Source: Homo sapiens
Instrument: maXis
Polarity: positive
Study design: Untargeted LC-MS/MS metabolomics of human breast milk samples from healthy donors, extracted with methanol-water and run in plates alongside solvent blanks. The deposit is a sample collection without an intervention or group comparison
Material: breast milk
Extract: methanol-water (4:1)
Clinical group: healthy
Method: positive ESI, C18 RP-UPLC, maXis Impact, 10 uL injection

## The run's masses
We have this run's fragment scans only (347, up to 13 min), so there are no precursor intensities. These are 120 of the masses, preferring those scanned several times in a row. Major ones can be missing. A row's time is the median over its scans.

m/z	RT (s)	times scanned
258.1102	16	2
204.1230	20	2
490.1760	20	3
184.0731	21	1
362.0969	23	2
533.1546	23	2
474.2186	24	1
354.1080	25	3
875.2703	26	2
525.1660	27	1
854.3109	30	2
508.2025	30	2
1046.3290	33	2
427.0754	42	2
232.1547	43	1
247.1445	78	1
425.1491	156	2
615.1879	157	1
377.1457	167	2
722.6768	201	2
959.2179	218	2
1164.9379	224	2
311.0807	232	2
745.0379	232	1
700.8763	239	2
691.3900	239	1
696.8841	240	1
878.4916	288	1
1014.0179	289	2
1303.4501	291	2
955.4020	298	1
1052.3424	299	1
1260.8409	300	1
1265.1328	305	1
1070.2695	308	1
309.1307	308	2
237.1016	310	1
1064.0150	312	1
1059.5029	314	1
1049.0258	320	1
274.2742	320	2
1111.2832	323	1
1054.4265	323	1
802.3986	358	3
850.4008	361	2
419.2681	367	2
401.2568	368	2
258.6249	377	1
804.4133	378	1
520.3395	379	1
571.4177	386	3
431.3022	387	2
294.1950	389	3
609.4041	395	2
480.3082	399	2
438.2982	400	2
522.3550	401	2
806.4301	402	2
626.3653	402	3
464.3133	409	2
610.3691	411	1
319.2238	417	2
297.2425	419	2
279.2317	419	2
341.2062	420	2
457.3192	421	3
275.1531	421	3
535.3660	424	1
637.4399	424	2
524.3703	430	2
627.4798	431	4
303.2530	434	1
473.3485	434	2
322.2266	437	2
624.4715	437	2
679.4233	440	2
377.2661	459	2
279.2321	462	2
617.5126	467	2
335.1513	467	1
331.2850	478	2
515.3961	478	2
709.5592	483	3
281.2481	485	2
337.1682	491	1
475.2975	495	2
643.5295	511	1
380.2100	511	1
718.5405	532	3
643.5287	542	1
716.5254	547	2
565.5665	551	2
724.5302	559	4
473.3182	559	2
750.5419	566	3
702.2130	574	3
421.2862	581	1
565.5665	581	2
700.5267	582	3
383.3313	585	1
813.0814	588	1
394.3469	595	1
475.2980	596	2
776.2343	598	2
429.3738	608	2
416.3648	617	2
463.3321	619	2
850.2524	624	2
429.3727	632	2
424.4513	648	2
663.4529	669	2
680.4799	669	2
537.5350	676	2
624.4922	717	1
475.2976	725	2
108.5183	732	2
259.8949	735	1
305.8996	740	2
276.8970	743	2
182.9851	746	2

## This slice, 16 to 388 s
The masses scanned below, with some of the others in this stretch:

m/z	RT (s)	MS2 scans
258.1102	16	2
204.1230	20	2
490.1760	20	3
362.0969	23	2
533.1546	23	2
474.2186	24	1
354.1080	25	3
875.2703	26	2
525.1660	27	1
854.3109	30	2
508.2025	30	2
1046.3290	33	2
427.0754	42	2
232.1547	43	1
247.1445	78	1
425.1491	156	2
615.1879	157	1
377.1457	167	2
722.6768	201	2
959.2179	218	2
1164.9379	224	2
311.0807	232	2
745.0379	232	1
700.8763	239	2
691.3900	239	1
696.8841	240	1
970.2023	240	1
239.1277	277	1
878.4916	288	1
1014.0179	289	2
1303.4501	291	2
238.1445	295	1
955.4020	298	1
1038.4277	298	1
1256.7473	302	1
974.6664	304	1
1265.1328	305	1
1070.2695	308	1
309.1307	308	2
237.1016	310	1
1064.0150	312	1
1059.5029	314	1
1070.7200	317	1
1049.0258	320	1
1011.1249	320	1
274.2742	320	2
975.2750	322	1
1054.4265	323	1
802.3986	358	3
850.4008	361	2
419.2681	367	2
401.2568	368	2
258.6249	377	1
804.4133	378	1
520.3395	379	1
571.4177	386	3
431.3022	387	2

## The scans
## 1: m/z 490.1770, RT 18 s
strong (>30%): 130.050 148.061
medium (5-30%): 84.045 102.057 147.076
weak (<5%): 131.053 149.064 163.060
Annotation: Reads as magnesium adduct ion (MgC17H30N4O11+). Estimated probability 0.56.

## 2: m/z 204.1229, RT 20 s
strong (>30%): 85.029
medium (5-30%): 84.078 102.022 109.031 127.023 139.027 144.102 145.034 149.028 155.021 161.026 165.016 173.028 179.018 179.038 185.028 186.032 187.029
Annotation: Ion formula C9H18NO4+; adduct and structure open. Some main peaks are unassigned, so the spectrum may be mixed.

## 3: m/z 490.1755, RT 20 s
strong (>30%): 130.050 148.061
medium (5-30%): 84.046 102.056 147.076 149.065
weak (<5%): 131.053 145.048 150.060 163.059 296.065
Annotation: Reads as magnesium adduct ion (MgC17H30N4O11+). Estimated probability 0.56.

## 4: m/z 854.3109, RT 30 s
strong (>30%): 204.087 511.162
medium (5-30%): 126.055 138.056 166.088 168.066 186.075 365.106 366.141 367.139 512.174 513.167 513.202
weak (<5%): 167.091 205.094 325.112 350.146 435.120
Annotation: Ion formula C32H56NO25+; adduct and structure open. Estimated probability 0.92. Likely class: Organooxygen compounds. This scan alone may not settle the call.
Annotated peaks: 513.202: C17H37O17+; 513.167: C16H33O18+; 512.174: C20H32O15+•; 367.139: C18H23O8+; 366.141: C14H24NO10+; 204.087: C8H14NO5+; 168.066: C8H10NO3+; 138.056: C7H8NO2+; 126.055: C6H8NO2+

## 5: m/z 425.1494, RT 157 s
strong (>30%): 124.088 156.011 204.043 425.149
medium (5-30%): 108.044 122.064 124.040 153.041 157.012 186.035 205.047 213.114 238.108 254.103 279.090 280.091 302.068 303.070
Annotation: C18H25N4O6S+; most likely C18H24N4O6S as [M+H]+. No structure assigned. Estimated probability 0.88. Likely class: Benzene and substituted derivatives.
Structure candidates for C18H24N4O6S [M+H]+, most likely first: Cc1cc(C)nc(NS(=O)(=O)c2ccc(NC3OC(C)C(O)C(O)C3O)cc2)n1 (in silico) 0.22; other 0.78
Annotated peaks: 425.149: C18H25N4O6S+ precursor; 302.068: C15H12NO6+; 280.091: C16H14N3S+; 254.103: C12H16NO5+ (loss of C6H9N3OS); 238.108: C12H16NO4+ (loss of C6H9N3O2S); 213.114: C12H13N4+; 156.011: C6H6NO2S+; 124.040: C6H6NO2+; 122.064: C4H12NOS+

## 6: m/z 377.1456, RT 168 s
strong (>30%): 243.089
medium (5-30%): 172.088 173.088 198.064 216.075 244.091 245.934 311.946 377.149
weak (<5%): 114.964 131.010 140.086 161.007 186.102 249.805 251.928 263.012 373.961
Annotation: Tentatively Riboflavin, Cc1cc2nc3c(=O)[nH]c(=O)nc-3n(CC(O)C(O)C(O)CO)c2cc1C (C17H20N4O6, [M+H]+). Estimated probability 0.54. Likely class: Pteridines and derivatives. This scan alone may not settle the call.
Structure candidates for C17H20N4O6 [M+H]+, most likely first: Riboflavin, Cc1cc2nc3c(=O)[nH]c(=O)nc-3n(CC(O)C(O)C(O)CO)c2cc1C 0.54; Cc1ccc2c(nc3c(=O)[nH]c(=O)nc-3n2CC(O)C(O)C(O)CO)c1C 0.05; Cc1cc2nc3[nH]c(=O)n(CC(O)C(O)C(O)CO)c(=O)c3nc2cc1C 0.03; other 0.38
Annotated peaks: 377.149: C17H21N4O6+ precursor; 243.089: C12H11N4O2+ (loss of C5H10O4); 216.075: C8H12N2O5+•; 172.088: C10H10N3+

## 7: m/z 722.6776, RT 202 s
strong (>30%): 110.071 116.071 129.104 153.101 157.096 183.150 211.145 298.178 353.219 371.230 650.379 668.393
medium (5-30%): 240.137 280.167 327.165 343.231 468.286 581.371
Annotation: Low-mass fragments fit 116.071 C5H10NO2+, 110.071 C5H8N3+. Often a marker: 110.071 (histidine immonium); isomers are possible.

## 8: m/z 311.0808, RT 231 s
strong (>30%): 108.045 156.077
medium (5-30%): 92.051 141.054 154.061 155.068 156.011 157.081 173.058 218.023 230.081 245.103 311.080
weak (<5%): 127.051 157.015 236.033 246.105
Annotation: Likely Sulfadimethoxine, COc1cc(NS(=O)(=O)c2ccc(N)cc2)nc(OC)n1 (C12H14N4O4S, [M+H]+). Estimated probability 0.78. Likely class: Benzene and substituted derivatives.
Structure candidates for C12H14N4O4S [M+H]+, most likely first: Sulfadimethoxine, COc1cc(NS(=O)(=O)c2ccc(N)cc2)nc(OC)n1 0.78; sulphamoprine, COc1cc(OC)nc(NS(=O)(=O)c2ccc(N)cc2)n1 0.09; Sulfadoxine, COc1ncnc(NS(=O)(=O)c2ccc(N)cc2)c1OC 0.05; other 0.08
Annotated peaks: 311.080: C12H15N4O4S+ precursor; 245.103: C12H13N4O2+ (loss of H2O2S); 218.023: C6H8N3O4S+ (piece *S(=O)(=O)Nc1cc(OC)nc(OC)n1); 173.058: C9H7N3O+•; 156.077: C6H10N3O2+ (piece *Nc1cc(OC)nc(OC)n1); 156.011: C6H6NO2S+ (piece *S(=O)(=O)c1ccc(N)cc1); 154.061: C6H8N3O2+ (piece *Nc1cc(OC)nc(OC)n1); 127.051: C5H7N2O2+ (loss of C7H8N2O2S); 108.045: C6H6NO+; 92.051: C6H6N+ (piece *c1ccc(N)cc1)

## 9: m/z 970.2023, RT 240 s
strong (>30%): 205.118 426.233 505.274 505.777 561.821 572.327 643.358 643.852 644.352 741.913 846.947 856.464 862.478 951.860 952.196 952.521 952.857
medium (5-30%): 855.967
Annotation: Mass differences fit H2O to 952.196.

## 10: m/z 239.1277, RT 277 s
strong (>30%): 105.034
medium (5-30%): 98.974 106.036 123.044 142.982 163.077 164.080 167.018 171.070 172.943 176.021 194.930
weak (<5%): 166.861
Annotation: C13H19O4+; most likely C13H18O4 as [M+H]+. No structure assigned. This scan alone may not settle the call. Estimated probability 0.75.
Structure candidates for C13H18O4 [M+H]+, most likely first: 1-(2-hydroxypropoxy)propan-2-yl benzoate, CC(O)COCC(C)OC(=O)c1ccccc1 0.06; 2-(2-hydroxypropoxy)propyl benzoate, CC(O)COC(C)COC(=O)c1ccccc1 0.05; 3-(3-hydroxypropoxy)propyl benzoate, O=C(OCCCOCCCO)c1ccccc1 0.04; other 0.85
Annotated peaks: 123.044: C7H7O2+ (loss of C6H12O2); 105.034: C7H5O+ (loss of C6H14O3)

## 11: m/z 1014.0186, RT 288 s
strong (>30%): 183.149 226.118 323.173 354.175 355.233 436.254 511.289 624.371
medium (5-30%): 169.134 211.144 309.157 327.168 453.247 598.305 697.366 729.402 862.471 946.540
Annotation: Low-mass fragments fit 169.134 C9H17N2O+.

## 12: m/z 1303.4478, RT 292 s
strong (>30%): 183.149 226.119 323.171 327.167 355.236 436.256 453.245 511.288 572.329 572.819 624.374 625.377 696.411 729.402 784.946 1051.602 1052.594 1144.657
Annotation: Unassigned.

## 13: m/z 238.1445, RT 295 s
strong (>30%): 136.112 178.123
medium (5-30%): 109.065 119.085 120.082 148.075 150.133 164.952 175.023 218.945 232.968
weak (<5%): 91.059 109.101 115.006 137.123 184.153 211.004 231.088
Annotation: C13H20NO3+; most likely C13H19NO3 as [M+H]+. No structure assigned. This scan alone may not settle the call. Estimated probability 0.83.
Annotated peaks: 178.123: C11H16NO+ (loss of C2H4O2); 136.112: C9H14N+ (loss of C4H6O3); 120.082: C8H10N+ (loss of C5H10O3); 119.085: C9H11+ (loss of C4H9NO3); 109.101: C8H13+ (loss of C5H7NO3); 109.065: C7H9O+ (loss of C6H11NO2)

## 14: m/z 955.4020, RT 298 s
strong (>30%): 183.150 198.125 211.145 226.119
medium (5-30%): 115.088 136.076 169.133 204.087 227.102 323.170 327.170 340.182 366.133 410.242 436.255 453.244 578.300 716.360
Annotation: Low-mass fragments fit 136.076 C8H10NO+. Often a marker: 136.076 (tyrosine immonium); isomers are possible.

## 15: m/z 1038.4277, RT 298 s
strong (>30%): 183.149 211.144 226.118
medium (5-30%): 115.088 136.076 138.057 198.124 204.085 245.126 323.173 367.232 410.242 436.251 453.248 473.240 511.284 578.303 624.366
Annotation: No confident match or formula.

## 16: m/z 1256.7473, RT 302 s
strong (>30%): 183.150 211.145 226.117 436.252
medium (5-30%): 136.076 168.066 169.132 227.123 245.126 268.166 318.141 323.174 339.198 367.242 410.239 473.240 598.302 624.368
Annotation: Low-mass fragments fit 168.066 C8H10NO3+, 136.076 C8H10NO+. Often a marker: 136.076 (tyrosine immonium); isomers are possible.

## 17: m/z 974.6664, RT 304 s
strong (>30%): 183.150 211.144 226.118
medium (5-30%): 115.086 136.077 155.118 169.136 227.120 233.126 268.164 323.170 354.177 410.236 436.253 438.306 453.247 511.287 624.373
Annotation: Low-mass fragments fit 155.118 C8H15N2O+, 136.077 C8H10NO+, 115.086 C5H11N2O+. Often a marker: 136.077 (tyrosine immonium); isomers are possible.

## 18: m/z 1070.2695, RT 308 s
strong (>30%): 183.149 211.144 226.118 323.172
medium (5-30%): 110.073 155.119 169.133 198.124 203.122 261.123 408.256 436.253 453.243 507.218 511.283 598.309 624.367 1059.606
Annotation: Low-mass fragments fit 155.119 C8H15N2O+.

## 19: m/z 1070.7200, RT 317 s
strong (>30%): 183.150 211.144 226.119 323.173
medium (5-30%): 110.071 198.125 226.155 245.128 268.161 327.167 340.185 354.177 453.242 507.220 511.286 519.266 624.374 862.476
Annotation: Low-mass fragments fit 110.071 C5H8N3+. Often a marker: 110.071 (histidine immonium); isomers are possible.

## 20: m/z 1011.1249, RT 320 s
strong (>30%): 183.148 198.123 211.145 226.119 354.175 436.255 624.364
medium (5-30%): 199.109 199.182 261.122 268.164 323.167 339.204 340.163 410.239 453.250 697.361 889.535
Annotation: No confident match or formula.

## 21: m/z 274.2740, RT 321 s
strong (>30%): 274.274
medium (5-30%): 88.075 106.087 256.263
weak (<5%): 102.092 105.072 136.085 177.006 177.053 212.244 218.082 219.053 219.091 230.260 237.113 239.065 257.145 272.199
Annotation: Ion formula C16H36NO2+; adduct and structure open.

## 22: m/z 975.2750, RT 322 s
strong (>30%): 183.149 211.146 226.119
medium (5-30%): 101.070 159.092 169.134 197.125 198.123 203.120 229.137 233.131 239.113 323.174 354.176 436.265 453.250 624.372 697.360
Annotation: Low-mass fragments fit 159.092 C10H11N2+.

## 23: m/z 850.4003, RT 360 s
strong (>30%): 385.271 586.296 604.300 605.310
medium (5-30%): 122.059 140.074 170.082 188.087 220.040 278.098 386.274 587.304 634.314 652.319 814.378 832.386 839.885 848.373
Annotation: Low-mass fragments fit 170.082 C8H12NO3+.

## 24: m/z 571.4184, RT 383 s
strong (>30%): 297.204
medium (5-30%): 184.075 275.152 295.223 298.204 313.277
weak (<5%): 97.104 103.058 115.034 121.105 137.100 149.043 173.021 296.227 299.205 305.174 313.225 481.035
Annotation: Ion formula C30H60NaO8+; adduct and structure open. This scan alone may not settle the call. Estimated probability 0.96.
Annotated peaks: 297.204: C15H30NaO4+

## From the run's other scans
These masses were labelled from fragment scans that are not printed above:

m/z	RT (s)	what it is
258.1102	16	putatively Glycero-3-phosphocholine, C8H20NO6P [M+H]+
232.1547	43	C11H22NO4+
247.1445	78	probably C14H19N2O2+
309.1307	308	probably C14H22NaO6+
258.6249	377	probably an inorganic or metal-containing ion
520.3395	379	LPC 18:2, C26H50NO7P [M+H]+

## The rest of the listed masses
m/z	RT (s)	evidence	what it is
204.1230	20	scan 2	probably C9H18NO4+ (the spectrum may be mixed)
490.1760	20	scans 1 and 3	probably a magnesium adduct ion
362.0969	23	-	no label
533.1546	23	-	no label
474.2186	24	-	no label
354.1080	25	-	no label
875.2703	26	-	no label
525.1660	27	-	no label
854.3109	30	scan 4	probably C32H56NO25+
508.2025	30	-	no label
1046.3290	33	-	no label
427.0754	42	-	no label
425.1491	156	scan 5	probably C18H24N4O6S [M+H]+
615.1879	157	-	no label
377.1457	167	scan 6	tentatively Riboflavin, C17H20N4O6 [M+H]+
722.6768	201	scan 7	no label
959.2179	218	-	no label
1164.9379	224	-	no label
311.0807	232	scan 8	likely Sulfadimethoxine, C12H14N4O4S [M+H]+, often an added standard
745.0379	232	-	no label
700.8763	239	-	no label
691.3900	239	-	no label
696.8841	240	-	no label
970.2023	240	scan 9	no label
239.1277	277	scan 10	probably C13H18O4 [M+H]+
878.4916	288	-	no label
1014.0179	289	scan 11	no label
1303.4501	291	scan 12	no label
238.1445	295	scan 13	probably C13H19NO3 [M+H]+
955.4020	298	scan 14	no label
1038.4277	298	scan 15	no label
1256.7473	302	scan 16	no label
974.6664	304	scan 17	no label
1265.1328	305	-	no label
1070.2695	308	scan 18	no label
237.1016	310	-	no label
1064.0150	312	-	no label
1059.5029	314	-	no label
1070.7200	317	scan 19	no label
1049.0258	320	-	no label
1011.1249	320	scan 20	no label
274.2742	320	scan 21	probably C16H36NO2+
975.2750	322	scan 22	no label
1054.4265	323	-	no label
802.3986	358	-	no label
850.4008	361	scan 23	no label
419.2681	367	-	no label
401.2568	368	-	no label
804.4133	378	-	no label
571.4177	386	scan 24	probably C30H60NaO8+
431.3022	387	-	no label